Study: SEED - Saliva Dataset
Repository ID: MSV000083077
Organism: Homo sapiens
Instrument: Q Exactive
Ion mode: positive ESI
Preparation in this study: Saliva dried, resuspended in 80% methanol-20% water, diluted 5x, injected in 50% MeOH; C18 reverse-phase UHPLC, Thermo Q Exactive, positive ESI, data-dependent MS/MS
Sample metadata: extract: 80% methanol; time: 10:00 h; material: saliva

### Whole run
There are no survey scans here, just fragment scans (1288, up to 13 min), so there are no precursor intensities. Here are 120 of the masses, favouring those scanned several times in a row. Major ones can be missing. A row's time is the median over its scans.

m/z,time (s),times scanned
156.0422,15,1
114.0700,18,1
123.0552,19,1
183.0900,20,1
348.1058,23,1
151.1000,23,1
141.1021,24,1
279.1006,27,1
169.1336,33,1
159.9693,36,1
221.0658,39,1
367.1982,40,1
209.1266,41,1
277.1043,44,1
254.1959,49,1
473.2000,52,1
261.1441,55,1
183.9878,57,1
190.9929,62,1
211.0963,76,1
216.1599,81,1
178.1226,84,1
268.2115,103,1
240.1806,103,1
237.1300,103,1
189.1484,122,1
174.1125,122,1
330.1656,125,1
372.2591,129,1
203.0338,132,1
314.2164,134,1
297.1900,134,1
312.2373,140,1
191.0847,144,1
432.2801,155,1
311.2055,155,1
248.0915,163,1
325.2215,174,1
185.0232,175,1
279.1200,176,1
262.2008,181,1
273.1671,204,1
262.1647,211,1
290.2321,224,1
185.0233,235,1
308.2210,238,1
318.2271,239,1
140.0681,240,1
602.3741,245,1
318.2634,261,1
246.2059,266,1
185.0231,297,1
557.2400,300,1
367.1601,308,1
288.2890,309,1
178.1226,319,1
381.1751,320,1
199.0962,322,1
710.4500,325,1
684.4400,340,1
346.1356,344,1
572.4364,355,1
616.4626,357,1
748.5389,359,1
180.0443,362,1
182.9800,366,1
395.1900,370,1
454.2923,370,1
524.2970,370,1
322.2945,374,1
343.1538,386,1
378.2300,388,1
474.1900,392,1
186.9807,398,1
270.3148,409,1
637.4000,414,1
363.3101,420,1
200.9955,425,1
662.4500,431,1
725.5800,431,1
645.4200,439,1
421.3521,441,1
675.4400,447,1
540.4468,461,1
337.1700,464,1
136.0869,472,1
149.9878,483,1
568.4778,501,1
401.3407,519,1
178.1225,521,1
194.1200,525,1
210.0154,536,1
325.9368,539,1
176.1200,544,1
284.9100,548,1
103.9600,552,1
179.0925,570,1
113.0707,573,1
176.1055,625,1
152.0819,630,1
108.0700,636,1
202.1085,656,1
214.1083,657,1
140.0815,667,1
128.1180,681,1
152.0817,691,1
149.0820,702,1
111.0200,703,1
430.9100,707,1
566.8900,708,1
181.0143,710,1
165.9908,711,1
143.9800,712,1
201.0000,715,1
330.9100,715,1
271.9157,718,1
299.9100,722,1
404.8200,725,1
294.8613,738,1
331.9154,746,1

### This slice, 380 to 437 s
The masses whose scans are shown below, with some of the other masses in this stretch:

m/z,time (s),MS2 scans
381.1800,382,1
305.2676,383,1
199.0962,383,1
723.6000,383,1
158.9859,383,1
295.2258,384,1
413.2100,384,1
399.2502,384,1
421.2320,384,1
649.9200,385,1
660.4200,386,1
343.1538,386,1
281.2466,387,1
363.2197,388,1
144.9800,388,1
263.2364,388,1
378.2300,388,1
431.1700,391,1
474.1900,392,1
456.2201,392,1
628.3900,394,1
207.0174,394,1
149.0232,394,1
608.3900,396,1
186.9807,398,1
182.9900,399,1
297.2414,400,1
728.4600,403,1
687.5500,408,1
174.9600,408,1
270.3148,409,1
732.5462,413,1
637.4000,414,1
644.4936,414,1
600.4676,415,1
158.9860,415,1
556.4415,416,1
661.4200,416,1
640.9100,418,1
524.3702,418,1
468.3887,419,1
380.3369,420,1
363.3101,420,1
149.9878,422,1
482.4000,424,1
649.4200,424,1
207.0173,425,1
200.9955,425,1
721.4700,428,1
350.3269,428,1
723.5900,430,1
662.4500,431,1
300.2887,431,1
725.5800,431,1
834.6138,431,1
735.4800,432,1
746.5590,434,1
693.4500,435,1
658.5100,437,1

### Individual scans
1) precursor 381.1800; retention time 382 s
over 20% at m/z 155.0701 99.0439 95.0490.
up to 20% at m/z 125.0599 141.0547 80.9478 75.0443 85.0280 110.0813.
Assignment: Low-mass fragments fit 125.0599 C7H9O2+, 85.0280 C4H5O2+, 75.0443 C3H7O2+.

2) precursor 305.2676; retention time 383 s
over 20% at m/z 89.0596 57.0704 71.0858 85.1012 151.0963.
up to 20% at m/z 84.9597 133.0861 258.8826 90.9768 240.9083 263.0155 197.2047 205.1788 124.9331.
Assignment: [M+H]+ of C17H36O4; a weak lead is 2-[2-(2-undecoxyethoxy)ethoxy]ethanol, CCCCCCCCCCCOCCOCCOCCO or something close to it.
Peaks:
  57.0704 = C4H9+
  71.0858 = C5H11+
  85.1012 = C6H13+
  151.0963 = C6H15O4+ loss of C11H22
  205.1788 = C11H25O3+ loss of C6H12O

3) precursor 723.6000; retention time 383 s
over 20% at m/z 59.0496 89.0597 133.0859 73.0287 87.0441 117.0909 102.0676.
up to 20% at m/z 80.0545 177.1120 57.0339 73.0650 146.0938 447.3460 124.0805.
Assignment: Low-mass fragments fit 89.0597 C4H9O2+, 87.0441 C4H7O2+, 73.0650 C4H9O+, 73.0287 C3H5O2+, 59.0496 C3H7O+, 57.0339 C3H5O+. Often a marker: 89.0597 (polyethylene glycol unit); isomers are possible.

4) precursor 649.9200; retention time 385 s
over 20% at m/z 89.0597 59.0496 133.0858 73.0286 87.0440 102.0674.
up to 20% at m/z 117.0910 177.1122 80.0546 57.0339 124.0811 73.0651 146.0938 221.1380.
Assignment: Low-mass fragments fit 89.0597 C4H9O2+, 87.0440 C4H7O2+, 73.0651 C4H9O+, 73.0286 C3H5O2+, 59.0496 C3H7O+, 57.0339 C3H5O+. Often a marker: 89.0597 (polyethylene glycol unit); isomers are possible.

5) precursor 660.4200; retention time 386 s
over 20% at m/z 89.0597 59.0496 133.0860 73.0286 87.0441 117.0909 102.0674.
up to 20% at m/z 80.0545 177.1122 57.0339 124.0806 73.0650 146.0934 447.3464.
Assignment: C30H62NO14+; most likely C30H58O14 as [M+NH4]+. No structure assigned.
Peaks:
  57.0339 = C3H5O+
  59.0496 = C3H7O+
  73.0286 = C3H5O2+
  73.0650 = C4H9O+
  87.0441 = C4H7O2+
  89.0597 = C4H9O2+
  117.0909 = C6H13O2+
  133.0860 = C6H13O3+
  177.1122 = C8H17O4+
  447.3464 = C28H47O4+

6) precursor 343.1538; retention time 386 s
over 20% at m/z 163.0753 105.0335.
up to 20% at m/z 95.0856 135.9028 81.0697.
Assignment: Likely Di(propylene glycol) dibenzoate, CC(COCC(C)OC(=O)c1ccccc1)OC(=O)c1ccccc1 or a close isomer (C20H22O5, [M+H]+).
Candidates for C20H22O5 [M+H]+, with the chance of each:
  Di(propylene glycol) dibenzoate, CC(COCC(C)OC(=O)c1ccccc1)OC(=O)c1ccccc1 (0.30)
  2-(2-benzoyloxypropoxy)propyl benzoate, CC(COC(=O)c1ccccc1)OCC(C)OC(=O)c1ccccc1 (0.11)
  3-(3-benzoyloxypropoxy)propyl benzoate, O=C(OCCCOCCCOC(=O)c1ccccc1)c1ccccc1 (0.10)
  2-(1-benzoyloxypropan-2-yloxy)propyl benzoate, CC(COC(=O)c1ccccc1)OC(C)COC(=O)c1ccccc1 (0.09)
  none of these (0.40)
Peaks:
  105.0335 = C7H5O+
  163.0753 = C10H11O2+ loss of C10H12O3

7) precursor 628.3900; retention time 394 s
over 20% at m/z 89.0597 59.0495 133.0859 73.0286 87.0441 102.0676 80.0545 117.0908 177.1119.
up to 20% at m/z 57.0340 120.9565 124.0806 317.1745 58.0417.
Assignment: Low-mass fragments fit 89.0597 C4H9O2+, 87.0441 C4H7O2+, 73.0286 C3H5O2+, 59.0495 C3H7O+, 57.0340 C3H5O+. Often a marker: 89.0597 (polyethylene glycol unit); isomers are possible.

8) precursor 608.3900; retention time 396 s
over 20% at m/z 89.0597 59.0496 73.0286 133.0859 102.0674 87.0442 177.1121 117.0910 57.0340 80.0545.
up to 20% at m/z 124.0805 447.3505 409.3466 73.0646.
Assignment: Formula candidates: C30H59NO9P+ 0.42; C32H54N3O8+ 0.08. Low-mass fragments fit 89.0597 C4H9O2+, 87.0442 C4H7O2+, 73.0286 C3H5O2+, 59.0496 C3H7O+, 57.0340 C3H5O+. Often a marker: 89.0597 (polyethylene glycol unit); isomers are possible.

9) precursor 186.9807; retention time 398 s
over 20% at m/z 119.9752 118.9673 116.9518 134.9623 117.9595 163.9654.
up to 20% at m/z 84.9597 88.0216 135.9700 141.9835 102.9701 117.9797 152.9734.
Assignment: Likely inorganic or metal-containing ion.

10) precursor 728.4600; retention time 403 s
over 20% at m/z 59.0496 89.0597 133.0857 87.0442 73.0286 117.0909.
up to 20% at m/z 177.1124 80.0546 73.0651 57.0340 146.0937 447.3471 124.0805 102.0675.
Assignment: Formula candidates: C38H66NO12+ 0.11. Low-mass fragments fit 89.0597 C4H9O2+, 87.0442 C4H7O2+, 73.0651 C4H9O+, 73.0286 C3H5O2+, 59.0496 C3H7O+, 57.0340 C3H5O+. Often a marker: 89.0597 (polyethylene glycol unit); isomers are possible.

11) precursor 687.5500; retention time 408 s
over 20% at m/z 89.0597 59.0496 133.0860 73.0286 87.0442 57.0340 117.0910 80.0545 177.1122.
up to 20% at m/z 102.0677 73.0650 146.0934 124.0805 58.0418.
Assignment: Formula candidates: C38H75N2O8+ 0.34. Low-mass fragments fit 89.0597 C4H9O2+, 87.0442 C4H7O2+, 73.0650 C4H9O+, 73.0286 C3H5O2+, 59.0496 C3H7O+, 57.0340 C3H5O+. Often a marker: 89.0597 (polyethylene glycol unit); isomers are possible.

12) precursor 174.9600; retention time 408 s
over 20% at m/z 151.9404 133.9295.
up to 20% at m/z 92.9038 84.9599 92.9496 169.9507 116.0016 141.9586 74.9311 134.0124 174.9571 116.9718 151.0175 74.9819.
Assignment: Likely inorganic or metal-containing ion.

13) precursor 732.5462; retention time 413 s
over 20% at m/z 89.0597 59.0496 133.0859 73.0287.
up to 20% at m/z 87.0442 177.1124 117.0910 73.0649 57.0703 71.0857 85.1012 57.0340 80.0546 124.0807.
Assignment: [M+NH4]+ of C36H74O13; a weak lead is CCCCCCCCCCCCOCCOCCOCCOCCOCCOCCOCCOCCOCCOCCOCCOCCO or something close to it. Class: Organooxygen compounds.
Peaks:
  57.0340 = C3H5O+
  57.0703 = C4H9+
  59.0496 = C3H7O+
  71.0857 = C5H11+
  73.0287 = C3H5O2+
  73.0649 = C4H9O+
  85.1012 = C6H13+
  87.0442 = C4H7O2+
  89.0597 = C4H9O2+
  117.0910 = C6H13O2+
  133.0859 = C6H13O3+
  177.1124 = C8H17O4+

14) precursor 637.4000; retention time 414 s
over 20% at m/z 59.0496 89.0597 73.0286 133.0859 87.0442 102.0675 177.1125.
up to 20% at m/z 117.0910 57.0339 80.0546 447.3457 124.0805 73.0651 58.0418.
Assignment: Low-mass fragments fit 89.0597 C4H9O2+, 87.0442 C4H7O2+, 73.0286 C3H5O2+, 59.0496 C3H7O+, 57.0339 C3H5O+. Often a marker: 89.0597 (polyethylene glycol unit); isomers are possible.

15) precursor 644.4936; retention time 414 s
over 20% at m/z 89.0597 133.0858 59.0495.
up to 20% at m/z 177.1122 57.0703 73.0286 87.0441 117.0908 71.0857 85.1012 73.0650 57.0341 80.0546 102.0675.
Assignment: [M+NH4]+ of C32H66O11; a weak lead is CCCCCCCCCCCCOCCOCCOCCOCCOCCOCCOCCOCCOCCOCCO or something close to it.
Peaks:
  57.0341 = C3H5O+
  57.0703 = C4H9+
  59.0495 = C3H7O+
  71.0857 = C5H11+
  73.0286 = C3H5O2+
  73.0650 = C4H9O+
  85.1012 = C6H13+
  87.0441 = C4H7O2+
  89.0597 = C4H9O2+
  117.0908 = C6H13O2+
  133.0858 = C6H13O3+
  177.1122 = C8H17O4+

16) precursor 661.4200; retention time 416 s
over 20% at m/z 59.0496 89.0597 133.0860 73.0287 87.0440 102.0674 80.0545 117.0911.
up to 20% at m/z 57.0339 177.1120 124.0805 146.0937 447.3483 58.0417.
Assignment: Ion formula probably C34H61O12+.
Peaks:
  57.0339 = C3H5O+
  59.0496 = C3H7O+
  73.0287 = C3H5O2+
  87.0440 = C4H7O2+
  89.0597 = C4H9O2+
  117.0911 = C6H13O2+
  133.0860 = C6H13O3+
  177.1120 = C8H17O4+
  447.3483 = C28H47O4+

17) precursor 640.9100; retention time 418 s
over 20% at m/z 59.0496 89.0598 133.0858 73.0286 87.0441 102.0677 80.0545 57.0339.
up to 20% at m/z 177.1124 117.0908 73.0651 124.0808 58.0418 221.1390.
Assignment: Low-mass fragments fit 89.0598 C4H9O2+, 87.0441 C4H7O2+, 73.0651 C4H9O+, 73.0286 C3H5O2+, 59.0496 C3H7O+, 57.0339 C3H5O+. Often a marker: 89.0598 (polyethylene glycol unit); isomers are possible.

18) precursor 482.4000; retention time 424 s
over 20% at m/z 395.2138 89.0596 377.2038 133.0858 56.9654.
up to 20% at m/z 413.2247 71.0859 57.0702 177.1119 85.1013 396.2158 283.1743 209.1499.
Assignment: Low-mass fragments fit 89.0596 C4H9O2+, 85.1013 C6H13+, 71.0859 C5H11+, 57.0702 C4H9+. Often a marker: 89.0596 (polyethylene glycol unit); isomers are possible.

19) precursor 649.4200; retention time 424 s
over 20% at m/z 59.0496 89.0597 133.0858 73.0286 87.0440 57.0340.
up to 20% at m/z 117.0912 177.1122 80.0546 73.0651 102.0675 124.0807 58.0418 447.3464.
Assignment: Low-mass fragments fit 117.0912 C6H13O2+, 89.0597 C4H9O2+, 87.0440 C4H7O2+, 73.0651 C4H9O+, 73.0286 C3H5O2+, 59.0496 C3H7O+, 57.0340 C3H5O+. Often a marker: 89.0597 (polyethylene glycol unit); isomers are possible.

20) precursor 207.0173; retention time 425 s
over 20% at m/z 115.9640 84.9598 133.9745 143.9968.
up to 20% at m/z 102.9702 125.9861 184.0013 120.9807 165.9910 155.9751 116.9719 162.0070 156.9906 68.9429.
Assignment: Likely inorganic or metal-containing ion.

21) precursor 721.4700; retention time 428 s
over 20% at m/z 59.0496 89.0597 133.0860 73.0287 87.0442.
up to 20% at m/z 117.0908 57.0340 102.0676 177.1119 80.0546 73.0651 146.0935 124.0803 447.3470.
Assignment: Low-mass fragments fit 89.0597 C4H9O2+, 87.0442 C4H7O2+, 73.0651 C4H9O+, 73.0287 C3H5O2+, 59.0496 C3H7O+, 57.0340 C3H5O+. Often a marker: 89.0597 (polyethylene glycol unit); isomers are possible.

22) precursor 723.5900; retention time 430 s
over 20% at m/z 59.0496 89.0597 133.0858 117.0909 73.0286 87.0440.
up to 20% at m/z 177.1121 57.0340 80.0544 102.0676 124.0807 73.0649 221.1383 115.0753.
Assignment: Low-mass fragments fit 89.0597 C4H9O2+, 87.0440 C4H7O2+, 73.0286 C3H5O2+, 59.0496 C3H7O+, 57.0340 C3H5O+. Often a marker: 89.0597 (polyethylene glycol unit); isomers are possible.

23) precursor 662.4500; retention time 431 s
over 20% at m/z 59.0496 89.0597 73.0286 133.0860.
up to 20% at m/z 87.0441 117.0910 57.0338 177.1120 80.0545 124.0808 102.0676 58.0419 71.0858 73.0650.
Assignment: C34H64NO11+; most likely C34H60O11 as [M+NH4]+. No structure assigned. This scan alone may not settle the call.
Candidates for C34H60O11 [M+NH4]+, with the chance of each:
  CCCCCCCCCc1ccc(OCCOCCOCCOCCOCCOCCOCCOCCOCCOC=O)cc1 (in silico) (0.10)
  CCCCCCCCCc1ccc(OCCOCCOCCOCCOCCOCCOCCOCCOCCC(=O)O)cc1 (0.10)
  CCCCCCCCCc1ccc(OCCOCCOCCOCCOCCOCCOCCOCCOCC(=O)OC)cc1 (0.04)
  none of these (0.76)
Peaks:
  57.0338 = C3H5O+
  59.0496 = C3H7O+
  71.0858 = C5H11+
  73.0286 = C3H5O2+
  73.0650 = C4H9O+
  87.0441 = C4H7O2+
  89.0597 = C4H9O2+
  117.0910 = C6H13O2+
  133.0860 = C6H13O3+
  177.1120 = C8H17O4+

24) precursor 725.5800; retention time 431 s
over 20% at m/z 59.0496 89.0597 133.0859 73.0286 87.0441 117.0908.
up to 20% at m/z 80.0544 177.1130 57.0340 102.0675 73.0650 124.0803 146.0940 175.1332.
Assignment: Low-mass fragments fit 89.0597 C4H9O2+, 87.0441 C4H7O2+, 73.0650 C4H9O+, 73.0286 C3H5O2+, 59.0496 C3H7O+, 57.0340 C3H5O+. Often a marker: 89.0597 (polyethylene glycol unit); isomers are possible.

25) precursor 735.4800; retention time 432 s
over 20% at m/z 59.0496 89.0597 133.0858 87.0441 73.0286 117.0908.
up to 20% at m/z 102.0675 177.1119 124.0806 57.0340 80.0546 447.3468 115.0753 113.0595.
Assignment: Formula candidates: C38H72O11P+ 0.20. Low-mass fragments fit 89.0597 C4H9O2+, 87.0441 C4H7O2+, 73.0286 C3H5O2+, 59.0496 C3H7O+, 57.0340 C3H5O+. Often a marker: 89.0597 (polyethylene glycol unit); isomers are possible.

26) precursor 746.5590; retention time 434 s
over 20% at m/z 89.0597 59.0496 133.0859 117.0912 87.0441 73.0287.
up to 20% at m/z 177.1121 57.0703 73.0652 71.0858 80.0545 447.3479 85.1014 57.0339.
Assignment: C37H80NO13+; most likely C37H76O13 as [M+NH4]+. No structure assigned. This scan alone may not settle the call.
Peaks:
  57.0703 = C4H9+
  59.0496 = C3H7O+
  71.0858 = C5H11+
  73.0287 = C3H5O2+
  73.0652 = C4H9O+
  85.1014 = C6H13+
  87.0441 = C4H7O2+
  89.0597 = C4H9O2+
  117.0912 = C6H13O2+
  133.0859 = C6H13O3+
  177.1121 = C8H17O4+

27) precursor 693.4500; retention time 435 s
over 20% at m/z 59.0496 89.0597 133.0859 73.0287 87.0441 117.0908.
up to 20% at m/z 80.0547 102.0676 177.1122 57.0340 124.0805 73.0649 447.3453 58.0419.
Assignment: Formula candidates: C39H66O8P+ 0.44. Low-mass fragments fit 89.0597 C4H9O2+, 87.0441 C4H7O2+, 73.0649 C4H9O+, 73.0287 C3H5O2+, 59.0496 C3H7O+, 57.0340 C3H5O+. Often a marker: 89.0597 (polyethylene glycol unit); isomers are possible.

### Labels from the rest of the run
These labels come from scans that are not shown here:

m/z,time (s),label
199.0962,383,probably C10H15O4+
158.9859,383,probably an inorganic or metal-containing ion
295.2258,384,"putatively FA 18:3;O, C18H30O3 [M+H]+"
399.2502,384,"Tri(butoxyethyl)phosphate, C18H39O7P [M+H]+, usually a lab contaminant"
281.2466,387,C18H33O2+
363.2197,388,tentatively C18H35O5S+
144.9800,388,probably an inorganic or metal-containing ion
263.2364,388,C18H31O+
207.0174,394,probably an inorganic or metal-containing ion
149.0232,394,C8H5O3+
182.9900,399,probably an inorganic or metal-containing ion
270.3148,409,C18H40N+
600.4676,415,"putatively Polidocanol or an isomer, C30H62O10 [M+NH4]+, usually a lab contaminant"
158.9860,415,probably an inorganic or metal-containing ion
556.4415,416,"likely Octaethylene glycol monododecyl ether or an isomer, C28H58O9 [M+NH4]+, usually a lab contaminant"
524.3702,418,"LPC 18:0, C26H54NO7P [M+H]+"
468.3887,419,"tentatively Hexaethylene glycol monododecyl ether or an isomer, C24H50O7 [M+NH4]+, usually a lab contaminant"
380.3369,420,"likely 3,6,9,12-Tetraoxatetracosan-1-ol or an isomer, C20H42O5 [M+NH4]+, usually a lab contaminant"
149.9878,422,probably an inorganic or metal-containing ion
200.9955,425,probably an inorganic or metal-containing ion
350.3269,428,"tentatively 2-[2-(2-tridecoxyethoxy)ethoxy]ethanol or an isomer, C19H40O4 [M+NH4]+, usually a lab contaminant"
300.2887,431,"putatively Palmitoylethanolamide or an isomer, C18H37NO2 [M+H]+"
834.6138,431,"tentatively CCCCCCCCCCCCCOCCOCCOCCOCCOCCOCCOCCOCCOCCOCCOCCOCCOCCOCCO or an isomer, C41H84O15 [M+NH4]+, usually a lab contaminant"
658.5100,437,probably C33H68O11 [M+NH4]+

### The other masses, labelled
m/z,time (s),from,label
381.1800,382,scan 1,unknown
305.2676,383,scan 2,"tentatively 2-[2-(2-undecoxyethoxy)ethoxy]ethanol or an isomer, C17H36O4 [M+H]+, usually a lab contaminant"
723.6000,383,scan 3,unknown
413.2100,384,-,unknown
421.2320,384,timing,"probably [M+Na]+ of the molecule that gives 399.2502 (Tri(butoxyethyl)phosphate), usually a lab contaminant"
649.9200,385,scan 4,unknown
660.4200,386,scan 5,probably C30H58O14 [M+NH4]+
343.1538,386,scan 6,"likely Di(propylene glycol) dibenzoate or an isomer, C20H22O5 [M+H]+, usually a lab contaminant"
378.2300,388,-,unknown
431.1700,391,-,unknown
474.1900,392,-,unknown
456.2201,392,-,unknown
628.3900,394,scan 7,unknown
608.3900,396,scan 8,unknown
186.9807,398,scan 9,probably an inorganic or metal-containing ion
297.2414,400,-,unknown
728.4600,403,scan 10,unknown
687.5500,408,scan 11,unknown
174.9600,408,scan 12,probably an inorganic or metal-containing ion
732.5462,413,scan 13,"tentatively CCCCCCCCCCCCOCCOCCOCCOCCOCCOCCOCCOCCOCCOCCOCCOCCO or an isomer, C36H74O13 [M+NH4]+, usually a lab contaminant"
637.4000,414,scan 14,unknown
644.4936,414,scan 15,"tentatively CCCCCCCCCCCCOCCOCCOCCOCCOCCOCCOCCOCCOCCOCCO or an isomer, C32H66O11 [M+NH4]+, usually a lab contaminant"
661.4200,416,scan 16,tentatively C34H61O12+
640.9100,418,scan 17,unknown
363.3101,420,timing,"probably [M+H]+ of the molecule that gives 380.3369 (likely 3,6,9,12-Tetraoxatetracosan-1-ol or an isomer), usually a lab contaminant"
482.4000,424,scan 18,unknown
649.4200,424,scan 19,unknown
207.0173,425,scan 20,probably an inorganic or metal-containing ion
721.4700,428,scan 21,unknown
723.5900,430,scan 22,unknown
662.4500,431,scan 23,probably C34H60O11 [M+NH4]+
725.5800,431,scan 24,unknown
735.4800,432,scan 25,unknown
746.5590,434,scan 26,probably C37H76O13 [M+NH4]+
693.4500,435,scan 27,unknown

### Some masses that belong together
- At 384 s, 2 masses probably come from one molecule, Tri(butoxyethyl)phosphate (C18H39O7P), usually a lab contaminant: 399.2502 [M+H]+ and 421.2320 [M+Na]+.
- At 420 s, 2 masses probably come from one molecule, likely 3,6,9,12-Tetraoxatetracosan-1-ol or an isomer (C20H42O5), usually a lab contaminant: 380.3369 [M+NH4]+ and 363.3101 [M+H]+.